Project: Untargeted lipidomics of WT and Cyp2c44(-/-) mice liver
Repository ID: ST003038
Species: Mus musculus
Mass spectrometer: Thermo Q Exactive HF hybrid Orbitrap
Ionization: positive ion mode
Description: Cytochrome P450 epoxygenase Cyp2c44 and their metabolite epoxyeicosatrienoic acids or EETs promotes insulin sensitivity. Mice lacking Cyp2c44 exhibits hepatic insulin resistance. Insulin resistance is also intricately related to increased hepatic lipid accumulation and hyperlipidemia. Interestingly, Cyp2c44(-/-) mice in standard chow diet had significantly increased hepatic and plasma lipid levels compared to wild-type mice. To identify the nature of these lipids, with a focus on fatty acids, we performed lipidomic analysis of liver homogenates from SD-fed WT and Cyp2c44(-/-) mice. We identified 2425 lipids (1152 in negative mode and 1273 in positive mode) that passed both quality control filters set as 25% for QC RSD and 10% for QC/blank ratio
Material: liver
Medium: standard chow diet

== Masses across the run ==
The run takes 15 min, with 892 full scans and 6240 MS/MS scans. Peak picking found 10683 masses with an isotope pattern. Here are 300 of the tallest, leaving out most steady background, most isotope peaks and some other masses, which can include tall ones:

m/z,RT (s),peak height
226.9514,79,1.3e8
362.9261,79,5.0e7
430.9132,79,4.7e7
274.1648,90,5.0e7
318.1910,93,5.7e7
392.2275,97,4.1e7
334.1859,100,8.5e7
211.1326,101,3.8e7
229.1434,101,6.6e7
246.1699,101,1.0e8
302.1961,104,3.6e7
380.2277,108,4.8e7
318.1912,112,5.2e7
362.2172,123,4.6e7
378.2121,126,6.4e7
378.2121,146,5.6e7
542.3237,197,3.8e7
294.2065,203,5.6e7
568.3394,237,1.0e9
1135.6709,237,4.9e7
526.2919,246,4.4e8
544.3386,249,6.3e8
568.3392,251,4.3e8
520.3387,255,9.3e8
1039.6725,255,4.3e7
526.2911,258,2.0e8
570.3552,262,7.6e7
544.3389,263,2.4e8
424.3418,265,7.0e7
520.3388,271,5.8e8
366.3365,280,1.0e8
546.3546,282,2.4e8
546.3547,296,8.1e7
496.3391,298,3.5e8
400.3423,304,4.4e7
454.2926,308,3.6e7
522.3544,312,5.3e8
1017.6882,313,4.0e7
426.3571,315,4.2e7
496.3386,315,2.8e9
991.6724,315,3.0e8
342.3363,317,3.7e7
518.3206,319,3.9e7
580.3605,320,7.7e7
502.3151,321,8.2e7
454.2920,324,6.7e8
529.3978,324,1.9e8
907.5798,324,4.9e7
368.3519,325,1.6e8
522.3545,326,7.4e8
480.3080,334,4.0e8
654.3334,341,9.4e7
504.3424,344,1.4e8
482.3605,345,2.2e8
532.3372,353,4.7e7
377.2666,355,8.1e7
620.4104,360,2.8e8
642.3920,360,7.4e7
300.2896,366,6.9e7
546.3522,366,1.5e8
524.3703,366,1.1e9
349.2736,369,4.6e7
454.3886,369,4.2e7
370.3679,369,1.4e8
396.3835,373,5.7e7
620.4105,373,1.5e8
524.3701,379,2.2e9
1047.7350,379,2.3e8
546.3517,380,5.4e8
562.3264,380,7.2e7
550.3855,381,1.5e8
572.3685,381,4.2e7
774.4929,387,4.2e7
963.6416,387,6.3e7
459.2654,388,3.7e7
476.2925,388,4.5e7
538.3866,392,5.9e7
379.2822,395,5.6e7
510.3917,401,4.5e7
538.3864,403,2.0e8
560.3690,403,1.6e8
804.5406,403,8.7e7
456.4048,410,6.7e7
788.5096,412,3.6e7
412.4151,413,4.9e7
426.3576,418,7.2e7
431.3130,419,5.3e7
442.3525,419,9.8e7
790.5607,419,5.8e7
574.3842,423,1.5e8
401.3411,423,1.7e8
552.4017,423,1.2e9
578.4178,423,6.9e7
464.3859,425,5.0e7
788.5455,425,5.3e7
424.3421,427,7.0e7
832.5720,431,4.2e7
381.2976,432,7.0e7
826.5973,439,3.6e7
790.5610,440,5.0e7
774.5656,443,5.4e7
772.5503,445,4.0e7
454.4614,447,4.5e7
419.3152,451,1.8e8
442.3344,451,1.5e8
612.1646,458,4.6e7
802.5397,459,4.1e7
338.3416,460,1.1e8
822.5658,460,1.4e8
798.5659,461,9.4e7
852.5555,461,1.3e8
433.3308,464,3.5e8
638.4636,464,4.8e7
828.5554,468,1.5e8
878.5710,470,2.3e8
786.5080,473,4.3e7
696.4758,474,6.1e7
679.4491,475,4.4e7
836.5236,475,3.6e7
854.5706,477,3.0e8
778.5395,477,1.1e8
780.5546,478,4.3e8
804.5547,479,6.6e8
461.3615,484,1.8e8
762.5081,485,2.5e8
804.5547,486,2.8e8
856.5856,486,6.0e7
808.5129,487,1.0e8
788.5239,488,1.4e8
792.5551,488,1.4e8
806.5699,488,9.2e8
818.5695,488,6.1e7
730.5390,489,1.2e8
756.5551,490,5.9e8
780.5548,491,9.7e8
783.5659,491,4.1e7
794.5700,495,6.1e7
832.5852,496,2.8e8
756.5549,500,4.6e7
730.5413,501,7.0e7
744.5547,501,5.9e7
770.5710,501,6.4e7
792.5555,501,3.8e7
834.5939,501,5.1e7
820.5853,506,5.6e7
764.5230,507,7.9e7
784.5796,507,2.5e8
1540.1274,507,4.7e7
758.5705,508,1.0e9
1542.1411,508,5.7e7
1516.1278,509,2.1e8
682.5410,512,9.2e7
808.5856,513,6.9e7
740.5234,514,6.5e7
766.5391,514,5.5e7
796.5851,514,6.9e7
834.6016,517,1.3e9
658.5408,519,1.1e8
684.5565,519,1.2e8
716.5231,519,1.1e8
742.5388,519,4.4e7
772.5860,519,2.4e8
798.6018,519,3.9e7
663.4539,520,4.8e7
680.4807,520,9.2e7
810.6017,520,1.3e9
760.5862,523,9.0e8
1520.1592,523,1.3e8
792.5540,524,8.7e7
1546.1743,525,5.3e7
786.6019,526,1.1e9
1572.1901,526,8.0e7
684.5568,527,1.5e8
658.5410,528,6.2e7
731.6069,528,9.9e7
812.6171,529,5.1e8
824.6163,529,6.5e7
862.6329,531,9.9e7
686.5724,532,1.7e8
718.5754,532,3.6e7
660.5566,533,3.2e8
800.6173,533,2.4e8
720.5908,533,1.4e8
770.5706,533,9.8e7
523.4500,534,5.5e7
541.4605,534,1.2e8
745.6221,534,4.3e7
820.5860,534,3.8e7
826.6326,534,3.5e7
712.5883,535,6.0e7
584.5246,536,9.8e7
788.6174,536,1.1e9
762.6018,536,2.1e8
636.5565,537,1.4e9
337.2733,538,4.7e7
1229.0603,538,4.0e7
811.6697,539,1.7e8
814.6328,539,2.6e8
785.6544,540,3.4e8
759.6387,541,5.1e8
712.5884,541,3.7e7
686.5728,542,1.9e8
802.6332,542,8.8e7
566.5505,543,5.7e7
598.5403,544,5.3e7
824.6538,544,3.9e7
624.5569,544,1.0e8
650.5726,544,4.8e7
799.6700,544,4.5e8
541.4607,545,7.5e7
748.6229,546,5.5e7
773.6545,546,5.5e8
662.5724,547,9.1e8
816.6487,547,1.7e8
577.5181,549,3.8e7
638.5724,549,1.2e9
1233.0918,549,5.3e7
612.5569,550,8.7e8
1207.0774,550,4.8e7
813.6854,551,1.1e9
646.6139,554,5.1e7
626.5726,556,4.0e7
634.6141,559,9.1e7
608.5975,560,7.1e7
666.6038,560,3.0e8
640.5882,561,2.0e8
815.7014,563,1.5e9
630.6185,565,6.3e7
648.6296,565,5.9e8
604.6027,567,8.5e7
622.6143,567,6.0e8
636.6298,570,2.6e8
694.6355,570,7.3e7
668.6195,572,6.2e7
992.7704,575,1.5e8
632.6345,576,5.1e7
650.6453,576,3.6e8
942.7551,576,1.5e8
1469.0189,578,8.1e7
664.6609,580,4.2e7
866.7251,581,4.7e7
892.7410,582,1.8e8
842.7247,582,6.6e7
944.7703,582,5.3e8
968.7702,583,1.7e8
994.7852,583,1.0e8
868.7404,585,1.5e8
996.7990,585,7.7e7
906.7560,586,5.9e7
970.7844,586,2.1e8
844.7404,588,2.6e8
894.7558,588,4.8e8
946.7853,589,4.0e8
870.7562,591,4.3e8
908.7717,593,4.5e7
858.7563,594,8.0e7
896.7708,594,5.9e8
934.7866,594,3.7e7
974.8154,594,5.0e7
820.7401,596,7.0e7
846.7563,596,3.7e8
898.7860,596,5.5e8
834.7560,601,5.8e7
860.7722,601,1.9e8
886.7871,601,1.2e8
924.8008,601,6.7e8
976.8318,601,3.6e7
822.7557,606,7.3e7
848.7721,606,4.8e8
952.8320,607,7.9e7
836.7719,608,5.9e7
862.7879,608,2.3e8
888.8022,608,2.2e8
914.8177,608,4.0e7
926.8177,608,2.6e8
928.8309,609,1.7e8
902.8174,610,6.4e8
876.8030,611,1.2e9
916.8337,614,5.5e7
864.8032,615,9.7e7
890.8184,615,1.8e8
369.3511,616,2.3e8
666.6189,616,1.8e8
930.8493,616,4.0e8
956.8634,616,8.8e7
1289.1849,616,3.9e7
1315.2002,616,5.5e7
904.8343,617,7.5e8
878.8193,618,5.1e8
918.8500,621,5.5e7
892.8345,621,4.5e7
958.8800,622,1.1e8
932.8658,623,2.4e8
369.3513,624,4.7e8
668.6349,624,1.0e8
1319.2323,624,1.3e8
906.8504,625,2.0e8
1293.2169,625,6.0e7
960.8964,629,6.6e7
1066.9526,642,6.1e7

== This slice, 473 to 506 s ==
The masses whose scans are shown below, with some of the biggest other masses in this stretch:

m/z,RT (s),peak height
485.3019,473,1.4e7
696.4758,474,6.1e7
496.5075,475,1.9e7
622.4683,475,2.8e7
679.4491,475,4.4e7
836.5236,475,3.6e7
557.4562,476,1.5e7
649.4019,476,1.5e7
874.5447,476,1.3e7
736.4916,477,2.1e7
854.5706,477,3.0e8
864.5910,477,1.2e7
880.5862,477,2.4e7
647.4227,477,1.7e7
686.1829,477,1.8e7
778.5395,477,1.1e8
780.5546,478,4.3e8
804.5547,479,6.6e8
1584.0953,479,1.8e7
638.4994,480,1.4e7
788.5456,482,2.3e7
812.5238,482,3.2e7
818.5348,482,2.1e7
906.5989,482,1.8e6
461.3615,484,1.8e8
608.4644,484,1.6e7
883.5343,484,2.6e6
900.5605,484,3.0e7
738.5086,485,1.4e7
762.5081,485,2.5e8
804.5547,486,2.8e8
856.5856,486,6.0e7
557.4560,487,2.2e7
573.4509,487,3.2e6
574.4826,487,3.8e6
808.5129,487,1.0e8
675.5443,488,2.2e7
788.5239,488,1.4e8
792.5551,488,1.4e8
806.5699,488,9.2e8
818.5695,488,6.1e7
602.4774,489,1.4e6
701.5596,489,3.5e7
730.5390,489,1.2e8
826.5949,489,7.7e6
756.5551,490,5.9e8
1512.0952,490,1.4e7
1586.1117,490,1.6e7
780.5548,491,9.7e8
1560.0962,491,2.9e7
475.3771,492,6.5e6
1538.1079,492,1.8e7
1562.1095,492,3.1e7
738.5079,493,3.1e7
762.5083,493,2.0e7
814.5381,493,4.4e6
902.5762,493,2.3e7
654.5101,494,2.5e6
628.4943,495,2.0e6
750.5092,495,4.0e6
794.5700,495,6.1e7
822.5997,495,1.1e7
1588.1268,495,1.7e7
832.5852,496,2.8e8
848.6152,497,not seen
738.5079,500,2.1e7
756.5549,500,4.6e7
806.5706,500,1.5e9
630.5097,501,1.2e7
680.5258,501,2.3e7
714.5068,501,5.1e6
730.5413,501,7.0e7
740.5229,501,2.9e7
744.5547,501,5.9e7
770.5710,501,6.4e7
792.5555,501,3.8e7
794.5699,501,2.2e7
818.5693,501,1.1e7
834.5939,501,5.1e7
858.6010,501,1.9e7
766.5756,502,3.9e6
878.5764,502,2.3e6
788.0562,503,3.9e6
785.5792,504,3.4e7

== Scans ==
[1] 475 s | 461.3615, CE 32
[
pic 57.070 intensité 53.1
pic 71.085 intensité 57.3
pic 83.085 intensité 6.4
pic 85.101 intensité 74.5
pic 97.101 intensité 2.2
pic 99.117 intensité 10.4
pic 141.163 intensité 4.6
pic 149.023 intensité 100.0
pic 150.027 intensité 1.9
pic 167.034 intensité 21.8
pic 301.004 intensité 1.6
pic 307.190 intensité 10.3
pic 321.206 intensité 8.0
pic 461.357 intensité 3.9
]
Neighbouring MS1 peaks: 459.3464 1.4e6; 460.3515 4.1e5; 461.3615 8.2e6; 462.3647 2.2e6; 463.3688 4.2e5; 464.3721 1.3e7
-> [M+H]+ of C29H48O4; a weak lead is CC(C)CCCCCCCCOC(=O)c1ccccc1C(=O)OCCCCCCCC(C)C or something close to it. (p = 0.51).
Peaks:
- 461.357: precursor
- 321.206: C19H29O4+
- 307.190: C18H27O4+
- 167.034: C8H7O4+
- 149.023: C8H5O3+
- 141.163: C10H21+
- 99.117: C7H15+
- 85.101: C6H13+
- 83.085: C6H11+
- 71.085: C5H11+
- 57.070: C4H9+
Possible structures for C29H48O4 [M+H]+ (probability):
- CC(C)CCCCCCCCOC(=O)c1ccccc1C(=O)OCCCCCCCC(C)C (0.08)
- 1-O-decyl 2-O-undecyl benzene-1,2-dicarboxylate, CCCCCCCCCCCOC(=O)c1ccccc1C(=O)OCCCCCCCCCC (0.08)
- CC(C)CCCCCCCCCCOC(=O)c1ccccc1C(=O)OCCCCCC(C)C (0.05)
- 1-O-decyl 2-O-(9-methyldecyl) benzene-1,2-dicarboxylate, CCCCCCCCCCOC(=O)c1ccccc1C(=O)OCCCCCCCCC(C)C (0.04)
- 2-O-(8-methylnonyl) 1-O-undecyl benzene-1,2-dicarboxylate, CCCCCCCCCCCOC(=O)c1ccccc1C(=O)OCCCCCCCC(C)C (0.03)
- something else (0.72)

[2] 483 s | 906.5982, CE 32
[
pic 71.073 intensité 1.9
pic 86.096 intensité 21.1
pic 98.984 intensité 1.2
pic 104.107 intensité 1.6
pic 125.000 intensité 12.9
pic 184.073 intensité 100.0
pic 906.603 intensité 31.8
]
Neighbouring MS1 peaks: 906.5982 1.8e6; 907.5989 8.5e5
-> Lipid: PC 46:12 (C54H84NO8P, [M+H]+).
Peaks:
- 906.603: precursor
- 184.073: C5H15NO4P+
- 125.000: C2H6O4P+
- 86.096: C5H12N+

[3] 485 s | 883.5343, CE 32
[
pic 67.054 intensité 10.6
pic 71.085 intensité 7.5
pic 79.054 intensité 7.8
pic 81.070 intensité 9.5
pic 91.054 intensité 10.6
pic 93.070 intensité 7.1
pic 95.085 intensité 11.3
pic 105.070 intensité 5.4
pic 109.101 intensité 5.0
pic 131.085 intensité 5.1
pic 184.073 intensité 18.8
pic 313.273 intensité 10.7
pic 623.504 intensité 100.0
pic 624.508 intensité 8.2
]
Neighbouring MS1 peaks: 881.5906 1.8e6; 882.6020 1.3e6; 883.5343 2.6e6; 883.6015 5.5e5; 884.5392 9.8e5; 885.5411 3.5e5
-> Lipid PI 38:6 (C47H79O13P, [M+H]+); chains and positions are not fixed. (p = 0.96).
Peaks:
- 313.273: C19H37O3+
- 131.085: C10H11+
- 109.101: C8H13+
- 105.070: C8H9+
- 95.085: C7H11+
- 93.070: C7H9+
- 91.054: C7H7+
- 81.070: C6H9+
- 79.054: C6H7+
- 71.085: C5H11+
- 67.054: C5H7+

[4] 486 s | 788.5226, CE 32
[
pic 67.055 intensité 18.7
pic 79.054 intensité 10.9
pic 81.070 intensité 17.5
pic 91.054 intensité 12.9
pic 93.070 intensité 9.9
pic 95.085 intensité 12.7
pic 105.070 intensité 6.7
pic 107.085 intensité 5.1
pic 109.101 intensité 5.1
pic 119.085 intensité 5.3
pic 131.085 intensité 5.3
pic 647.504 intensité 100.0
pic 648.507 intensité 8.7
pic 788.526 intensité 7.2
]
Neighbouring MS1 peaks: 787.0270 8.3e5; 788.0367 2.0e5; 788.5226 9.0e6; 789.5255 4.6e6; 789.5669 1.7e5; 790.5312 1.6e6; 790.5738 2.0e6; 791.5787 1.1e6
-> Level 3: PE 40:8 | C45H74NO8P | [M+H]+.
Peaks:
- 788.526: precursor
- 647.504: C43H67O4+
- 131.085: C10H11+
- 119.085: C9H11+
- 109.101: C8H13+
- 107.085: C8H11+
- 105.070: C8H9+
- 95.085: C7H11+
- 93.070: C7H9+
- 91.054: C7H7+
- 81.070: C6H9+
- 79.054: C6H7+
- 67.055: C5H7+

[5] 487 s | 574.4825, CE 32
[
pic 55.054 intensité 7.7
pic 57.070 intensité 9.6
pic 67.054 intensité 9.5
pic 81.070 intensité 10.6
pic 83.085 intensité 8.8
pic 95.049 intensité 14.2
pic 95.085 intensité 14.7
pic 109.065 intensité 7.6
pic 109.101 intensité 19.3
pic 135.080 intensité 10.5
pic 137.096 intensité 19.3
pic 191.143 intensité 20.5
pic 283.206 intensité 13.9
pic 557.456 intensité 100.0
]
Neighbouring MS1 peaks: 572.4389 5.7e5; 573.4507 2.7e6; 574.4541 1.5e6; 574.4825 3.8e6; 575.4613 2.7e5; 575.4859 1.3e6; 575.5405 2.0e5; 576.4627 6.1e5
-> Ion C36H64NO4+, likely [M+NH4]+ of C36H60O4; structure open. (p = 0.95).
Peaks:
- 557.456: C36H61O4+ (NH3 lost)
- 283.206: C20H27O+
- 191.143: C13H19O+
- 137.096: C9H13O+
- 135.080: C9H11O+
- 109.101: C8H13+
- 109.065: C7H9O+
- 95.085: C7H11+
- 95.049: C6H7O+
- 83.085: C6H11+
- 81.070: C6H9+
- 67.054: C5H7+
- 57.070: C4H9+
- 55.054: C4H7+

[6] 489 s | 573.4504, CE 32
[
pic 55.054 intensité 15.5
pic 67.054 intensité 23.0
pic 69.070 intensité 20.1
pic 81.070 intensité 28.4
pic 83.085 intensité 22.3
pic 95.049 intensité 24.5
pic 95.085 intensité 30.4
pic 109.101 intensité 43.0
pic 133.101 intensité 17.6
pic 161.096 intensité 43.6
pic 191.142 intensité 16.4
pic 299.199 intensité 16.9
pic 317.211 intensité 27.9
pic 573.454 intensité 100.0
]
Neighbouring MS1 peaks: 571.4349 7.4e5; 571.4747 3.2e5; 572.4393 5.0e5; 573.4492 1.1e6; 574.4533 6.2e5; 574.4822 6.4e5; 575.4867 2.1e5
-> Tentative composition C36H61O5+. (p = 0.78).
Peaks:
- 573.454: precursor
- 317.211: C20H29O3+
- 299.199: C20H27O2+
- 191.142: C13H19O+
- 161.096: C11H13O+
- 133.101: C10H13+
- 109.101: C8H13+
- 95.085: C7H11+
- 95.049: C6H7O+
- 83.085: C6H11+
- 81.070: C6H9+
- 69.070: C5H9+
- 67.054: C5H7+
- 55.054: C4H7+

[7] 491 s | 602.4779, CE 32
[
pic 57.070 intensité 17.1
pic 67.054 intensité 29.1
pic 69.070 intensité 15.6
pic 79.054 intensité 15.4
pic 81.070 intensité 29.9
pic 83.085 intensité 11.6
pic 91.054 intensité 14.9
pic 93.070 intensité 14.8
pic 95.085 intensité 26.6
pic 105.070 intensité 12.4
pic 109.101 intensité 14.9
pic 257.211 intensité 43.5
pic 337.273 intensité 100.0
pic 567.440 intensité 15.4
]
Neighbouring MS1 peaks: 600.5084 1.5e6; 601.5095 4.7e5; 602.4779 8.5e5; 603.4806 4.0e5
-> DG 34:6, C37H60O5, [M+NH4]+; diacylglycerol by its class-specific fragments. Only the total of carbons and double bonds is known.
Peaks:
- 567.440: C37H59O4+ (H2O + NH3 lost)
- 337.273: C21H37O3+
- 257.211: C15H29O3+
- 109.101: C8H13+
- 105.070: C8H9+
- 95.085: C7H11+
- 93.070: C7H9+
- 91.054: C7H7+
- 83.085: C6H11+
- 81.070: C6H9+
- 79.054: C6H7+
- 69.070: C5H9+
- 67.054: C5H7+
- 57.070: C4H9+

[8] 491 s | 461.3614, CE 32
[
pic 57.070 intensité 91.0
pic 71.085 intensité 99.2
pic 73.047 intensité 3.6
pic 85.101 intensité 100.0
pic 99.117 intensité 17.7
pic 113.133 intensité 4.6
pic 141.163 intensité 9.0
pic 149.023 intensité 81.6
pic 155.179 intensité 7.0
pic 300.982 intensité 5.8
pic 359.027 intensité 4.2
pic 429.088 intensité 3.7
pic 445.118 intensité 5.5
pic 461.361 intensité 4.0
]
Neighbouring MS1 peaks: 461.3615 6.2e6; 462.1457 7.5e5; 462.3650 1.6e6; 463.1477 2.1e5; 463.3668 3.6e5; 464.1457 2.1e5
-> [M+H]+ of C29H48O4; a weak lead is CC(C)CCCCCCCCOC(=O)c1ccccc1C(=O)OCCCCCCCC(C)C or something close to it. (p = 0.51). Class: Benzene and substituted derivatives.
Peaks:
- 461.361: precursor
- 155.179: C11H23+
- 149.023: C8H5O3+
- 141.163: C10H21+
- 113.133: C8H17+
- 99.117: C7H15+
- 85.101: C6H13+
- 71.085: C5H11+
- 57.070: C4H9+
Possible structures for C29H48O4 [M+H]+ (probability):
- CC(C)CCCCCCCCOC(=O)c1ccccc1C(=O)OCCCCCCCC(C)C (0.08)
- 1-O-decyl 2-O-undecyl benzene-1,2-dicarboxylate, CCCCCCCCCCCOC(=O)c1ccccc1C(=O)OCCCCCCCCCC (0.08)
- CC(C)CCCCCCCCCCOC(=O)c1ccccc1C(=O)OCCCCCC(C)C (0.05)
- 1-O-decyl 2-O-(9-methyldecyl) benzene-1,2-dicarboxylate, CCCCCCCCCCOC(=O)c1ccccc1C(=O)OCCCCCCCCC(C)C (0.04)
- 2-O-(8-methylnonyl) 1-O-undecyl benzene-1,2-dicarboxylate, CCCCCCCCCCCOC(=O)c1ccccc1C(=O)OCCCCCCCC(C)C (0.03)
- something else (0.72)

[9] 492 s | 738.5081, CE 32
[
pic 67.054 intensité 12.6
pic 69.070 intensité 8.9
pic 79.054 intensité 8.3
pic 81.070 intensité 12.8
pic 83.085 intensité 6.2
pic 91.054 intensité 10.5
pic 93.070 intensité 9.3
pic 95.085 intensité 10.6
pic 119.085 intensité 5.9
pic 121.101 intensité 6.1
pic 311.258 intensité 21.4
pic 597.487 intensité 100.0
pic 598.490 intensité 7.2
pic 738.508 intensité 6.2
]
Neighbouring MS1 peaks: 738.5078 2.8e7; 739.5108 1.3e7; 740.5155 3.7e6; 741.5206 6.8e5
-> [M+H]+ of PE 36:5, C41H72NO8P (rule-based lipid annotation). Sum composition; the individual chains are not resolved.
Peaks:
- 738.508: precursor
- 597.487: C39H65O4+
- 311.258: C19H35O3+
- 119.085: C9H11+
- 95.085: C7H11+
- 93.070: C7H9+
- 91.054: C7H7+
- 83.085: C6H11+
- 81.070: C6H9+
- 79.054: C6H7+
- 69.070: C5H9+
- 67.054: C5H7+

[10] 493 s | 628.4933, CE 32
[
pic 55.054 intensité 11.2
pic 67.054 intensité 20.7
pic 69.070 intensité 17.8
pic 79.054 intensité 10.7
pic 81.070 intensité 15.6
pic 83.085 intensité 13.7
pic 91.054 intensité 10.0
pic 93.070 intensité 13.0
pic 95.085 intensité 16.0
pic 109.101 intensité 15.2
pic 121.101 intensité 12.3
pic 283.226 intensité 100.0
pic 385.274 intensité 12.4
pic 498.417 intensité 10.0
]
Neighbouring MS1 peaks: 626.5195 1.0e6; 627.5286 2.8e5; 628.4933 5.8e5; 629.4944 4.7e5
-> [M+NH4]+ of DG 14:1_22:6, C39H62O5 (rule-based lipid annotation).
Peaks:
- 498.417: C29H56NO5+
- 385.274: C25H37O3+
- 283.226: C17H31O3+
- 109.101: C8H13+
- 95.085: C7H11+
- 93.070: C7H9+
- 91.054: C7H7+
- 83.085: C6H11+
- 81.070: C6H9+
- 79.054: C6H7+
- 69.070: C5H9+
- 67.054: C5H7+
- 55.054: C4H7+

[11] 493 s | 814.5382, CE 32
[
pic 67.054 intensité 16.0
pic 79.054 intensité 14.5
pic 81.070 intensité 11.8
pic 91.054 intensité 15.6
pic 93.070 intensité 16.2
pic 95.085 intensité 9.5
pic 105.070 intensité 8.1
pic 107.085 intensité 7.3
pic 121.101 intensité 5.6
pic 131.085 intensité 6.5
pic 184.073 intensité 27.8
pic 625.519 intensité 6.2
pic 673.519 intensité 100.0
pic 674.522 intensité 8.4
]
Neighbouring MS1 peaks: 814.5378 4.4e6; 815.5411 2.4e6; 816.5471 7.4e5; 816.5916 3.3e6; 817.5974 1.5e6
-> The ion is C45H78NNaO8P+. (p = 0.97). Class: Glycerophospholipids. This ion alone may not settle the call.
Peaks:
- 131.085: C10H11+
- 107.085: C8H11+
- 105.070: C8H9+
- 95.085: C7H11+
- 93.070: C7H9+
- 91.054: C7H7+
- 81.070: C6H9+
- 79.054: C6H7+
- 67.054: C5H7+

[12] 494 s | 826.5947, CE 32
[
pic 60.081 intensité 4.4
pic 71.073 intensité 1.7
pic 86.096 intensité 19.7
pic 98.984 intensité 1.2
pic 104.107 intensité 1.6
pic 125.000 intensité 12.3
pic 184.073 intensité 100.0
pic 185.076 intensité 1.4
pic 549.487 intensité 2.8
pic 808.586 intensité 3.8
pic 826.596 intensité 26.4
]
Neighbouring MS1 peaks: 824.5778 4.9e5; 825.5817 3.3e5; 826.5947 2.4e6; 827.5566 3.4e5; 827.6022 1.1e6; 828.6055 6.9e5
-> Ion C46H85NO9P+, likely [M+H]+ of C46H84NO9P; structure open. (p = 0.87).
Peaks:
- 826.596: precursor
- 184.073: C5H15NO4P+
- 125.000: C2H6O4P+
- 86.096: C5H12N+
- 60.081: C3H10N+

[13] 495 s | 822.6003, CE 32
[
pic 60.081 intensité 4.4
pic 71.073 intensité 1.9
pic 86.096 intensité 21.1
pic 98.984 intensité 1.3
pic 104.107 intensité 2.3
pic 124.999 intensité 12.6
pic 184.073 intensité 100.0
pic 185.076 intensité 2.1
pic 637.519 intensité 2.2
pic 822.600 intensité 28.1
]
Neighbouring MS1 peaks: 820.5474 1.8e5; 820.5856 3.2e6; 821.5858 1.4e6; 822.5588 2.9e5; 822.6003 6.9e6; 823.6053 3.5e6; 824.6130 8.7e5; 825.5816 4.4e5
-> The ion is C47H85NO8P+. (p = 0.99). Class: Glycerophospholipids.
Peaks:
- 822.600: precursor
- 184.073: C5H15NO4P+
- 124.999: C2H6O4P+
- 86.096: C5H12N+
- 60.081: C3H10N+

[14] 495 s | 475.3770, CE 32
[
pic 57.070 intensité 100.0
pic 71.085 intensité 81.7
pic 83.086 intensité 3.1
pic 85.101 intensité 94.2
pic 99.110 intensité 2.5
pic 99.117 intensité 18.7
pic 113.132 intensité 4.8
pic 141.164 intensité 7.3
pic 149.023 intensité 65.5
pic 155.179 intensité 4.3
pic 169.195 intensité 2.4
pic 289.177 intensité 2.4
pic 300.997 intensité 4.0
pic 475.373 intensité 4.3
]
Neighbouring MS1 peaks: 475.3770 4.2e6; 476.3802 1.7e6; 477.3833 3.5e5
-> Ion C30H51O4+, likely [M+H]+ of C30H50O4; structure open. (p = 0.87). Class: Benzene and substituted derivatives.
Peaks:
- 475.373: precursor
- 155.179: C11H23+
- 149.023: C8H5O3+
- 141.164: C10H21+
- 113.132: C8H17+
- 99.117: C7H15+
- 85.101: C6H13+
- 71.085: C5H11+
- 57.070: C4H9+
Possible structures for C30H50O4 [M+H]+ (probability):
- bis(9-methyldecyl) benzene-1,2-dicarboxylate, CC(C)CCCCCCCCOC(=O)c1ccccc1C(=O)OCCCCCCCCC(C)C (0.15)
- Diundecyl phthalate, CCCCCCCCCCCOC(=O)c1ccccc1C(=O)OCCCCCCCCCCC (0.07)
- bis(3,7,7-trimethyloctyl) benzene-1,2-dicarboxylate, CC(CCCC(C)(C)C)CCOC(=O)c1ccccc1C(=O)OCCC(C)CCCC(C)(C)C (0.05)
- something else (0.73)

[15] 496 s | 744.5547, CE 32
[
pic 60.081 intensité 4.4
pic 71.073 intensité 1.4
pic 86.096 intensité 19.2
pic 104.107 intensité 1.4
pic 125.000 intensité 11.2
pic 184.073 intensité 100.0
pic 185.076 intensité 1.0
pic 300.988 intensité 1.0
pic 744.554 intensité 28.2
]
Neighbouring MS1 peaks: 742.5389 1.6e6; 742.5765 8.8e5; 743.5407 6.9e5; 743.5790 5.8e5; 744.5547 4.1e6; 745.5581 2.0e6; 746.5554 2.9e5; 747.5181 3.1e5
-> The ion is C41H79NO8P+. (p = 0.99). Class: Glycerophospholipids.
Peaks:
- 744.554: precursor
- 184.073: C5H15NO4P+
- 125.000: C2H6O4P+
- 86.096: C5H12N+
- 60.081: C3H10N+

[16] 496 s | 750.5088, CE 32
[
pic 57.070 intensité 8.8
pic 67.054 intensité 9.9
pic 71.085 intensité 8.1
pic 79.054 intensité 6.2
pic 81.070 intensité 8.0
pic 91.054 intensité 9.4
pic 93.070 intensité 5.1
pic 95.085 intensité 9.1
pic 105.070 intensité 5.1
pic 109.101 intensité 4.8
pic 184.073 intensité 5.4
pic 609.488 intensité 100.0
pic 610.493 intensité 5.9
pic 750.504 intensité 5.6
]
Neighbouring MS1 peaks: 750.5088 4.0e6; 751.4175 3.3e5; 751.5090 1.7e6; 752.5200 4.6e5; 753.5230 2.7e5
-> The ion is C42H73NO8P+. (p = 1.00). Class: Glycerophospholipids.
Peaks:
- 750.504: precursor
- 609.488: C40H65O4+
- 184.073: C5H15NO4P+
- 109.101: C8H13+
- 105.070: C8H9+
- 95.085: C7H11+
- 93.070: C7H9+
- 91.054: C7H7+
- 81.070: C6H9+
- 79.054: C6H7+
- 71.085: C5H11+
- 67.054: C5H7+
- 57.070: C4H9+

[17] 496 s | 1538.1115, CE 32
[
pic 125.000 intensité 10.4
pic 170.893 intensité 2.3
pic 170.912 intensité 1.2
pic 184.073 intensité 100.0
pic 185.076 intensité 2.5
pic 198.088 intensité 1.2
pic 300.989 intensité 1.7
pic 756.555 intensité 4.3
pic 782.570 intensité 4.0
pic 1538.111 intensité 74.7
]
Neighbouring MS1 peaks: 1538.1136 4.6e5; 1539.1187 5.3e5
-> A weak lead: PC 34:2, C42H80NO8P, [2M+Na]+. This ion alone may not settle the call. (p = 0.57)

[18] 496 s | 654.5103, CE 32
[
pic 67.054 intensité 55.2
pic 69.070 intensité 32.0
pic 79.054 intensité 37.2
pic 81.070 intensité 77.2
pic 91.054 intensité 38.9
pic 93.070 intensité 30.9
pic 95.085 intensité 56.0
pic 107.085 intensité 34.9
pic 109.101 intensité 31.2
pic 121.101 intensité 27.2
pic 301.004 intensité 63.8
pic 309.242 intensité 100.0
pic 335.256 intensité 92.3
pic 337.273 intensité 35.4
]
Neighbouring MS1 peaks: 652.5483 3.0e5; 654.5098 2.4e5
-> Ion C41H68NO5+, likely [M+NH4]+ of C41H64O5; structure open. (p = 0.87). Class: Glycerolipids. This scan alone may not settle the call.
Peaks:
- 337.273: C21H37O3+
- 335.256: C21H35O3+
- 309.242: C19H33O3+
- 109.101: C8H13+
- 107.085: C8H11+
- 95.085: C7H11+
- 93.070: C7H9+
- 91.054: C7H7+
- 81.070: C6H9+
- 79.054: C6H7+
- 69.070: C5H9+
- 67.054: C5H7+

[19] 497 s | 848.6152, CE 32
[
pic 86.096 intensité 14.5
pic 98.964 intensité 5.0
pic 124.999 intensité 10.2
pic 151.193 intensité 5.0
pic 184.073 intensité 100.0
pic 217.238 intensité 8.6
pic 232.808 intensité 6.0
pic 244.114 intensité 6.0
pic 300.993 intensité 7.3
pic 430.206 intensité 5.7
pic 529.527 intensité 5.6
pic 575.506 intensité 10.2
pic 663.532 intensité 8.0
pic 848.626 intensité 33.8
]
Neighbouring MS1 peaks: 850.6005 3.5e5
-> Tentative composition C49H87NO8P+. (p = 0.82).
Peaks:
- 184.073: C5H15NO4P+
- 124.999: C2H6O4P+
- 86.096: C5H12N+

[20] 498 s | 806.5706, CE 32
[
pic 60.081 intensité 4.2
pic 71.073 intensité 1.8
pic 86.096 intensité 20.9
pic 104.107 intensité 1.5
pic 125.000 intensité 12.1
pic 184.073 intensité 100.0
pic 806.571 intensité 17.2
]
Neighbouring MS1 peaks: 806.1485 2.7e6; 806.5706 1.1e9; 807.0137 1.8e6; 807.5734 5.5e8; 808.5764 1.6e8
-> Fragments are those of a phosphatidylcholine. Mass fits PC 38:6, C46H80NO8P, as [M+H]+. Sum composition; the individual chains are not resolved.
Peaks:
- 806.571: precursor
- 184.073: C5H15NO4P+
- 125.000: C2H6O4P+
- 86.096: C5H12N+
- 60.081: C3H10N+

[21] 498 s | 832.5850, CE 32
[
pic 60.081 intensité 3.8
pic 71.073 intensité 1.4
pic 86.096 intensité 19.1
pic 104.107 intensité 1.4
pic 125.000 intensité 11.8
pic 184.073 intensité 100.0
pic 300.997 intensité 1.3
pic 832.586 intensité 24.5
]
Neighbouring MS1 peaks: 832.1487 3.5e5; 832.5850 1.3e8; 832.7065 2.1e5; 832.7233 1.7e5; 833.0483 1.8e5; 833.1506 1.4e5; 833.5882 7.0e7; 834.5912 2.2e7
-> phosphatidylcholine; PC 40:7; C48H82NO8P; [M+H]+.
Peaks:
- 832.586: precursor
- 184.073: C5H15NO4P+
- 125.000: C2H6O4P+
- 86.096: C5H12N+

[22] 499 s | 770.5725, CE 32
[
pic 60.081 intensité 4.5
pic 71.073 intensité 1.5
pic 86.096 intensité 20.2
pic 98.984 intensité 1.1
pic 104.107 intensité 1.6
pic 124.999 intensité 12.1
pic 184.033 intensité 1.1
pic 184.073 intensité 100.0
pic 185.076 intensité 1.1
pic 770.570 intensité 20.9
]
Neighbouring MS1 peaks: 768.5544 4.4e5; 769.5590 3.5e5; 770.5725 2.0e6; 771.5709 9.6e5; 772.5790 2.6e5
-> The ion is C43H81NO8P+. (p = 1.00). Class: Glycerophospholipids.
Peaks:
- 770.570: precursor
- 184.073: C5H15NO4P+
- 124.999: C2H6O4P+
- 86.096: C5H12N+
- 60.081: C3H10N+

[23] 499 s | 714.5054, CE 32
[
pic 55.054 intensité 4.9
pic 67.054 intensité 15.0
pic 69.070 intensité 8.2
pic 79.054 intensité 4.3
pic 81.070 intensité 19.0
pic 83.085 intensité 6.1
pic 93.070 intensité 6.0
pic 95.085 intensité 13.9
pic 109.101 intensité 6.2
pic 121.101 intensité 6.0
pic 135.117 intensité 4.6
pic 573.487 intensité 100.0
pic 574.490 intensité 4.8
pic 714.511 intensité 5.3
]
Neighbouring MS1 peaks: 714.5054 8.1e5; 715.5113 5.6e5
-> Fragments are those of a phosphatidylethanolamine. Mass fits PE 34:3, C39H72NO8P, as [M+H]+.
Peaks:
- 714.511: precursor
- 573.487: C37H65O4+
- 135.117: C10H15+
- 109.101: C8H13+
- 95.085: C7H11+
- 93.070: C7H9+
- 83.085: C6H11+
- 81.070: C6H9+
- 79.054: C6H7+
- 69.070: C5H9+
- 67.054: C5H7+
- 55.054: C4H7+

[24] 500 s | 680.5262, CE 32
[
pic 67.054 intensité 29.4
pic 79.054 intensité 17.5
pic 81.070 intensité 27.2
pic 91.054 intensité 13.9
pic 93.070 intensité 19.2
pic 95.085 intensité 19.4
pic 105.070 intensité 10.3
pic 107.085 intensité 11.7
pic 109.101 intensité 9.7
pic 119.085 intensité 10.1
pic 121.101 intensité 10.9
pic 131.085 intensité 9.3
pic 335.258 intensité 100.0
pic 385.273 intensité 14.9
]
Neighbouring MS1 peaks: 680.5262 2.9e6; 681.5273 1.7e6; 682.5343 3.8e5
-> Level 3: DG 18:3_22:6 | C43H66O5 | [M+NH4]+.
Peaks:
- 385.273: C25H37O3+
- 335.258: C21H35O3+
- 131.085: C10H11+
- 119.085: C9H11+
- 109.101: C8H13+
- 107.085: C8H11+
- 105.070: C8H9+
- 95.085: C7H11+
- 93.070: C7H9+
- 91.054: C7H7+
- 81.070: C6H9+
- 79.054: C6H7+
- 67.054: C5H7+

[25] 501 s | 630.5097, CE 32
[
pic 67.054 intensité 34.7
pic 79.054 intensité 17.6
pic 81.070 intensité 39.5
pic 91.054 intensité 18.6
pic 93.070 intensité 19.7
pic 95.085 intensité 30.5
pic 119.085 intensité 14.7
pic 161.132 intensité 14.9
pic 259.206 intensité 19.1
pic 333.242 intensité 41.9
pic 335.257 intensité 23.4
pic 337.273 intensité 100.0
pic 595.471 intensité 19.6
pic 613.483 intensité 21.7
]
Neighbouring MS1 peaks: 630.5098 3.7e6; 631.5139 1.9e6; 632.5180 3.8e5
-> diacylglycerol; DG 36:6; C39H64O5; [M+NH4]+.
Peaks:
- 613.483: C39H65O5+ (NH3 lost)
- 595.471: C39H63O4+ (H2O + NH3 lost)
- 337.273: C21H37O3+
- 335.257: C21H35O3+
- 333.242: C21H33O3+
- 259.206: C18H27O+
- 161.132: C12H17+
- 119.085: C9H11+
- 95.085: C7H11+
- 93.070: C7H9+
- 91.054: C7H7+
- 81.070: C6H9+
- 79.054: C6H7+
- 67.054: C5H7+

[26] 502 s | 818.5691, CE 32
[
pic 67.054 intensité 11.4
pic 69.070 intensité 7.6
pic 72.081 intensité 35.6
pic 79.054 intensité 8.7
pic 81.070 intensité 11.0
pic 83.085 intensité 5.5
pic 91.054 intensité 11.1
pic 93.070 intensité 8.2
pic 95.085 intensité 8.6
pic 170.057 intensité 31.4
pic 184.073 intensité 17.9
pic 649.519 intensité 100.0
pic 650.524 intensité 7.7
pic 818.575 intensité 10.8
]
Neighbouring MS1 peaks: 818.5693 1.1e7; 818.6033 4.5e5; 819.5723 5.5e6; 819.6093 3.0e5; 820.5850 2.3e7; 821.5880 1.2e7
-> Ion C47H81NO8P+, likely [M+H]+ of C47H80NO8P; structure open. (p = 0.95).
Peaks:
- 818.575: precursor
- 184.073: C5H15NO4P+
- 170.057: C4H13NO4P+
- 95.085: C7H11+
- 93.070: C7H9+
- 91.054: C7H7+
- 83.085: C6H11+
- 81.070: C6H9+
- 79.054: C6H7+
- 72.081: C4H10N+
- 69.070: C5H9+
- 67.054: C5H7+

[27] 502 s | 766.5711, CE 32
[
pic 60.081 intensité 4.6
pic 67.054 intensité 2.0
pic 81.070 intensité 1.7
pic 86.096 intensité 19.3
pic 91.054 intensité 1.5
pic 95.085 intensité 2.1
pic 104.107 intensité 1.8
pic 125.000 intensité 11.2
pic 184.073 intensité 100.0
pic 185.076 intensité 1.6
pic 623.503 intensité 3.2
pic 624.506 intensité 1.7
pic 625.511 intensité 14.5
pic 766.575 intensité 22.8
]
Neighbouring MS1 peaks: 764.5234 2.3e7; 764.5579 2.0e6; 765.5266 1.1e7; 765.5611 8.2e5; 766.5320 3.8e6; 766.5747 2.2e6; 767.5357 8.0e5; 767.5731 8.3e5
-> The ion is C44H81NO7P+. (p = 0.99). Class: Glycerophospholipids.
Peaks:
- 766.575: precursor
- 184.073: C5H15NO4P+
- 125.000: C2H6O4P+
- 86.096: C5H12N+
- 60.081: C3H10N+

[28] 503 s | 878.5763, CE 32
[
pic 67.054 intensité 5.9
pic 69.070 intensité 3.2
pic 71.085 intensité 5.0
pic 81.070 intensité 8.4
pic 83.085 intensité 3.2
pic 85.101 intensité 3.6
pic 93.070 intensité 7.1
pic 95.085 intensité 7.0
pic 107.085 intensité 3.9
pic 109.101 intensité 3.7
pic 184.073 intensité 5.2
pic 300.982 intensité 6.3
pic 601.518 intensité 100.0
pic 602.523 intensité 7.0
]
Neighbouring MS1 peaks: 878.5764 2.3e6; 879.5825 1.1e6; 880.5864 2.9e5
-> Fragments are those of a phosphatidylinositol. Mass fits PI 36:3, C45H81O13P, as [M+NH4]+. Only the total of carbons and double bonds is known.
Peaks:
- 601.518: C39H69O4+
- 95.085: C7H11+
- 93.070: C7H9+
- 81.070: C6H9+
- 71.085: C5H11+
- 67.054: C5H7+

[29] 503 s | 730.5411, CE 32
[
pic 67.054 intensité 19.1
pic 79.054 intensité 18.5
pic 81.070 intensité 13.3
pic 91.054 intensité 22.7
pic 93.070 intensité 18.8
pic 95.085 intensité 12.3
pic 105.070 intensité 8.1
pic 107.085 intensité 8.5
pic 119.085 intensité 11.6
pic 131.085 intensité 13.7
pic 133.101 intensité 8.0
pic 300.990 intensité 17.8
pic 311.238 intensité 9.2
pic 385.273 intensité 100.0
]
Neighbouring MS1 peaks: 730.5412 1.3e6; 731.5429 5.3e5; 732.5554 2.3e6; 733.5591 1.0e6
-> Ion C47H72NO5+, likely [M+NH4]+ of C47H68O5; structure open. (p = 0.90). Class: Glycerolipids.
Peaks:
- 385.273: C25H37O3+
- 311.238: C22H31O+
- 133.101: C10H13+
- 131.085: C10H11+
- 119.085: C9H11+
- 107.085: C8H11+
- 105.070: C8H9+
- 95.085: C7H11+
- 93.070: C7H9+
- 91.054: C7H7+
- 81.070: C6H9+
- 79.054: C6H7+
- 67.054: C5H7+

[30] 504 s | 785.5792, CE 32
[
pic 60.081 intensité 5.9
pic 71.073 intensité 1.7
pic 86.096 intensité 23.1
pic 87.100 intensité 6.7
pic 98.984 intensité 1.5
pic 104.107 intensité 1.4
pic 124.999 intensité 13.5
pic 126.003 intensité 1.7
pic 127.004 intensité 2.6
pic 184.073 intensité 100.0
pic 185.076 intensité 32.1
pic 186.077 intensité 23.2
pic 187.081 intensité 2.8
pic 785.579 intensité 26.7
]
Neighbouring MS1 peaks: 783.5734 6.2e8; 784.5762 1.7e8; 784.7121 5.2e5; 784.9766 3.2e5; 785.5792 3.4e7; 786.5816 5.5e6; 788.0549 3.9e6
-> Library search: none. No formula scored well. Low-mass fragments fit 86.096 C5H12N+, 60.081 C3H10N+.

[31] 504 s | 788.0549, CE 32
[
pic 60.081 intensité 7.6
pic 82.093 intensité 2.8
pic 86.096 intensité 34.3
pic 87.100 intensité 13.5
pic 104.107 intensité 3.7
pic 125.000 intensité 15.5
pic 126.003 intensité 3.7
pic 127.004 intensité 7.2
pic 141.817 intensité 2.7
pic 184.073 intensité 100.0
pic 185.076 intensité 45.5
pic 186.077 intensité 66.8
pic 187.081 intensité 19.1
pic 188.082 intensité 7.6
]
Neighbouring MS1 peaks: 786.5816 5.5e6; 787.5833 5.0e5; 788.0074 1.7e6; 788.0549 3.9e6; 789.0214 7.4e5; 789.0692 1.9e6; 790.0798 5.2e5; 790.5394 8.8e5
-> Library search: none. No formula scored well. Low-mass fragments fit 86.096 C5H12N+, 60.081 C3H10N+.

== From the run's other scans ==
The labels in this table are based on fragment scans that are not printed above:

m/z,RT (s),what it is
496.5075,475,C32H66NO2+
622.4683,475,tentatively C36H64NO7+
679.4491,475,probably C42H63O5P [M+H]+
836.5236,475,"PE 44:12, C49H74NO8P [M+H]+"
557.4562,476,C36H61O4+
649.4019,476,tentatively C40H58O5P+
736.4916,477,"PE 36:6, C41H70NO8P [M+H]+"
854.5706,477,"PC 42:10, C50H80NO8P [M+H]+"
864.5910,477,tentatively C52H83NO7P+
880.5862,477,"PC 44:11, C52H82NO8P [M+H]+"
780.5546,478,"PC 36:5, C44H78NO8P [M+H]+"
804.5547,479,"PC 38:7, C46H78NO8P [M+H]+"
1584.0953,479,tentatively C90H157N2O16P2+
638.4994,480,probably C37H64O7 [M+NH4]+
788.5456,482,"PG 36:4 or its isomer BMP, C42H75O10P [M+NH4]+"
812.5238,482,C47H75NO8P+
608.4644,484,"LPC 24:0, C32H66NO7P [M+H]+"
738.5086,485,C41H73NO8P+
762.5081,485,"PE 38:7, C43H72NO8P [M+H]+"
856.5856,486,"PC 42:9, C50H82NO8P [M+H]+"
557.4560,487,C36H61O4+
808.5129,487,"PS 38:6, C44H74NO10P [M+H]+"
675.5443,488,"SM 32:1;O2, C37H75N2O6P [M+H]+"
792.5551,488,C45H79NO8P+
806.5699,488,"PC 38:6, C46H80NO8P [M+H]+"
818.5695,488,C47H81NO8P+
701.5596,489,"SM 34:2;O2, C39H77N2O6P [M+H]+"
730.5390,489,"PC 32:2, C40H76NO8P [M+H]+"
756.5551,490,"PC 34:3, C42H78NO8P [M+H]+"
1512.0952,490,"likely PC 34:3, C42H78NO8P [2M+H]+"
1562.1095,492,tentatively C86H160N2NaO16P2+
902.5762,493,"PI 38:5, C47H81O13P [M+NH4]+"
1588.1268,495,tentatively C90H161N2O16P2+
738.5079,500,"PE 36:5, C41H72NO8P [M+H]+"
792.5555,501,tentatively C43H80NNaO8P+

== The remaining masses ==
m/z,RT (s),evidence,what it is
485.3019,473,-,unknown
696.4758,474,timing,probably [M+NH4]+ of the molecule that gives 679.4491 (C42H63O5P)
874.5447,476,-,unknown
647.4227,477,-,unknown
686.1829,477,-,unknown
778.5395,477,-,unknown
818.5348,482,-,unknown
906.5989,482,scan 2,"PC 46:12, C54H84NO8P [M+H]+"
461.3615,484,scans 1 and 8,"tentatively CC(C)CCCCCCCCOC(=O)c1ccccc1C(=O)OCCCCCCCC(C)C or an isomer, C29H48O4 [M+H]+, usually a lab contaminant"
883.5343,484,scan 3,"PI 38:6, C47H79O13P [M+H]+"
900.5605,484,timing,probably [M+NH4]+ of the molecule that gives 883.5343 (PI 38:6)
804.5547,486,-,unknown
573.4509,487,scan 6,tentatively C36H61O5+
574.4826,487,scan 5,probably C36H60O4 [M+NH4]+
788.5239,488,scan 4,"PE 40:8, C45H74NO8P [M+H]+"
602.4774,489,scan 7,"DG 34:6, C37H60O5 [M+NH4]+"
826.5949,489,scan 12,probably C46H84NO9P [M+H]+
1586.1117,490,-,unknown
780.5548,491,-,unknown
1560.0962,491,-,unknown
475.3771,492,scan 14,probably C30H50O4 [M+H]+
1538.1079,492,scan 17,"tentatively PC 34:2, C42H80NO8P [2M+Na]+"
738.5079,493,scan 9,"PE 36:5, C41H72NO8P [M+H]+"
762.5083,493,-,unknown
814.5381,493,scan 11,probably C45H78NNaO8P+
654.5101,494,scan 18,probably C41H64O5 [M+NH4]+
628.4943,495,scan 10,"DG 14:1_22:6, C39H62O5 [M+NH4]+"
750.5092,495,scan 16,C42H73NO8P+
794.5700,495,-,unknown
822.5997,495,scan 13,C47H85NO8P+
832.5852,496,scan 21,"PC 40:7, C48H82NO8P [M+H]+"
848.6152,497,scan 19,"tentatively C49H87NO8P+ (not in the survey scan, so doubtful)"
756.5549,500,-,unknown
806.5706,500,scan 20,"PC 38:6, C46H80NO8P [M+H]+"
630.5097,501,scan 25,"DG 36:6, C39H64O5 [M+NH4]+"
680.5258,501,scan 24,"DG 18:3_22:6, C43H66O5 [M+NH4]+"
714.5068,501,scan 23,"PE 34:3, C39H72NO8P [M+H]+"
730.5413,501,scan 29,probably C47H68O5 [M+NH4]+
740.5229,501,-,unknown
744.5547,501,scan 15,C41H79NO8P+
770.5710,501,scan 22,C43H81NO8P+
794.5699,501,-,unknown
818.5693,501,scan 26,probably C47H80NO8P [M+H]+
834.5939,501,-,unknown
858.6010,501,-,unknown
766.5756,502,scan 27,C44H81NO7P+
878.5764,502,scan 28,"PI 36:3, C45H81O13P [M+NH4]+"
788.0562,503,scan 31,unknown
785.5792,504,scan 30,unknown

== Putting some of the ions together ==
- At 475 s, 2 masses probably come from one molecule, C42H63O5P: 679.4491 [M+H]+ and 696.4758 [M+NH4]+.
- At 484 s, 2 masses probably come from one molecule, PI 38:6 (C47H79O13P): 883.5343 [M+H]+ and 900.5605 [M+NH4]+.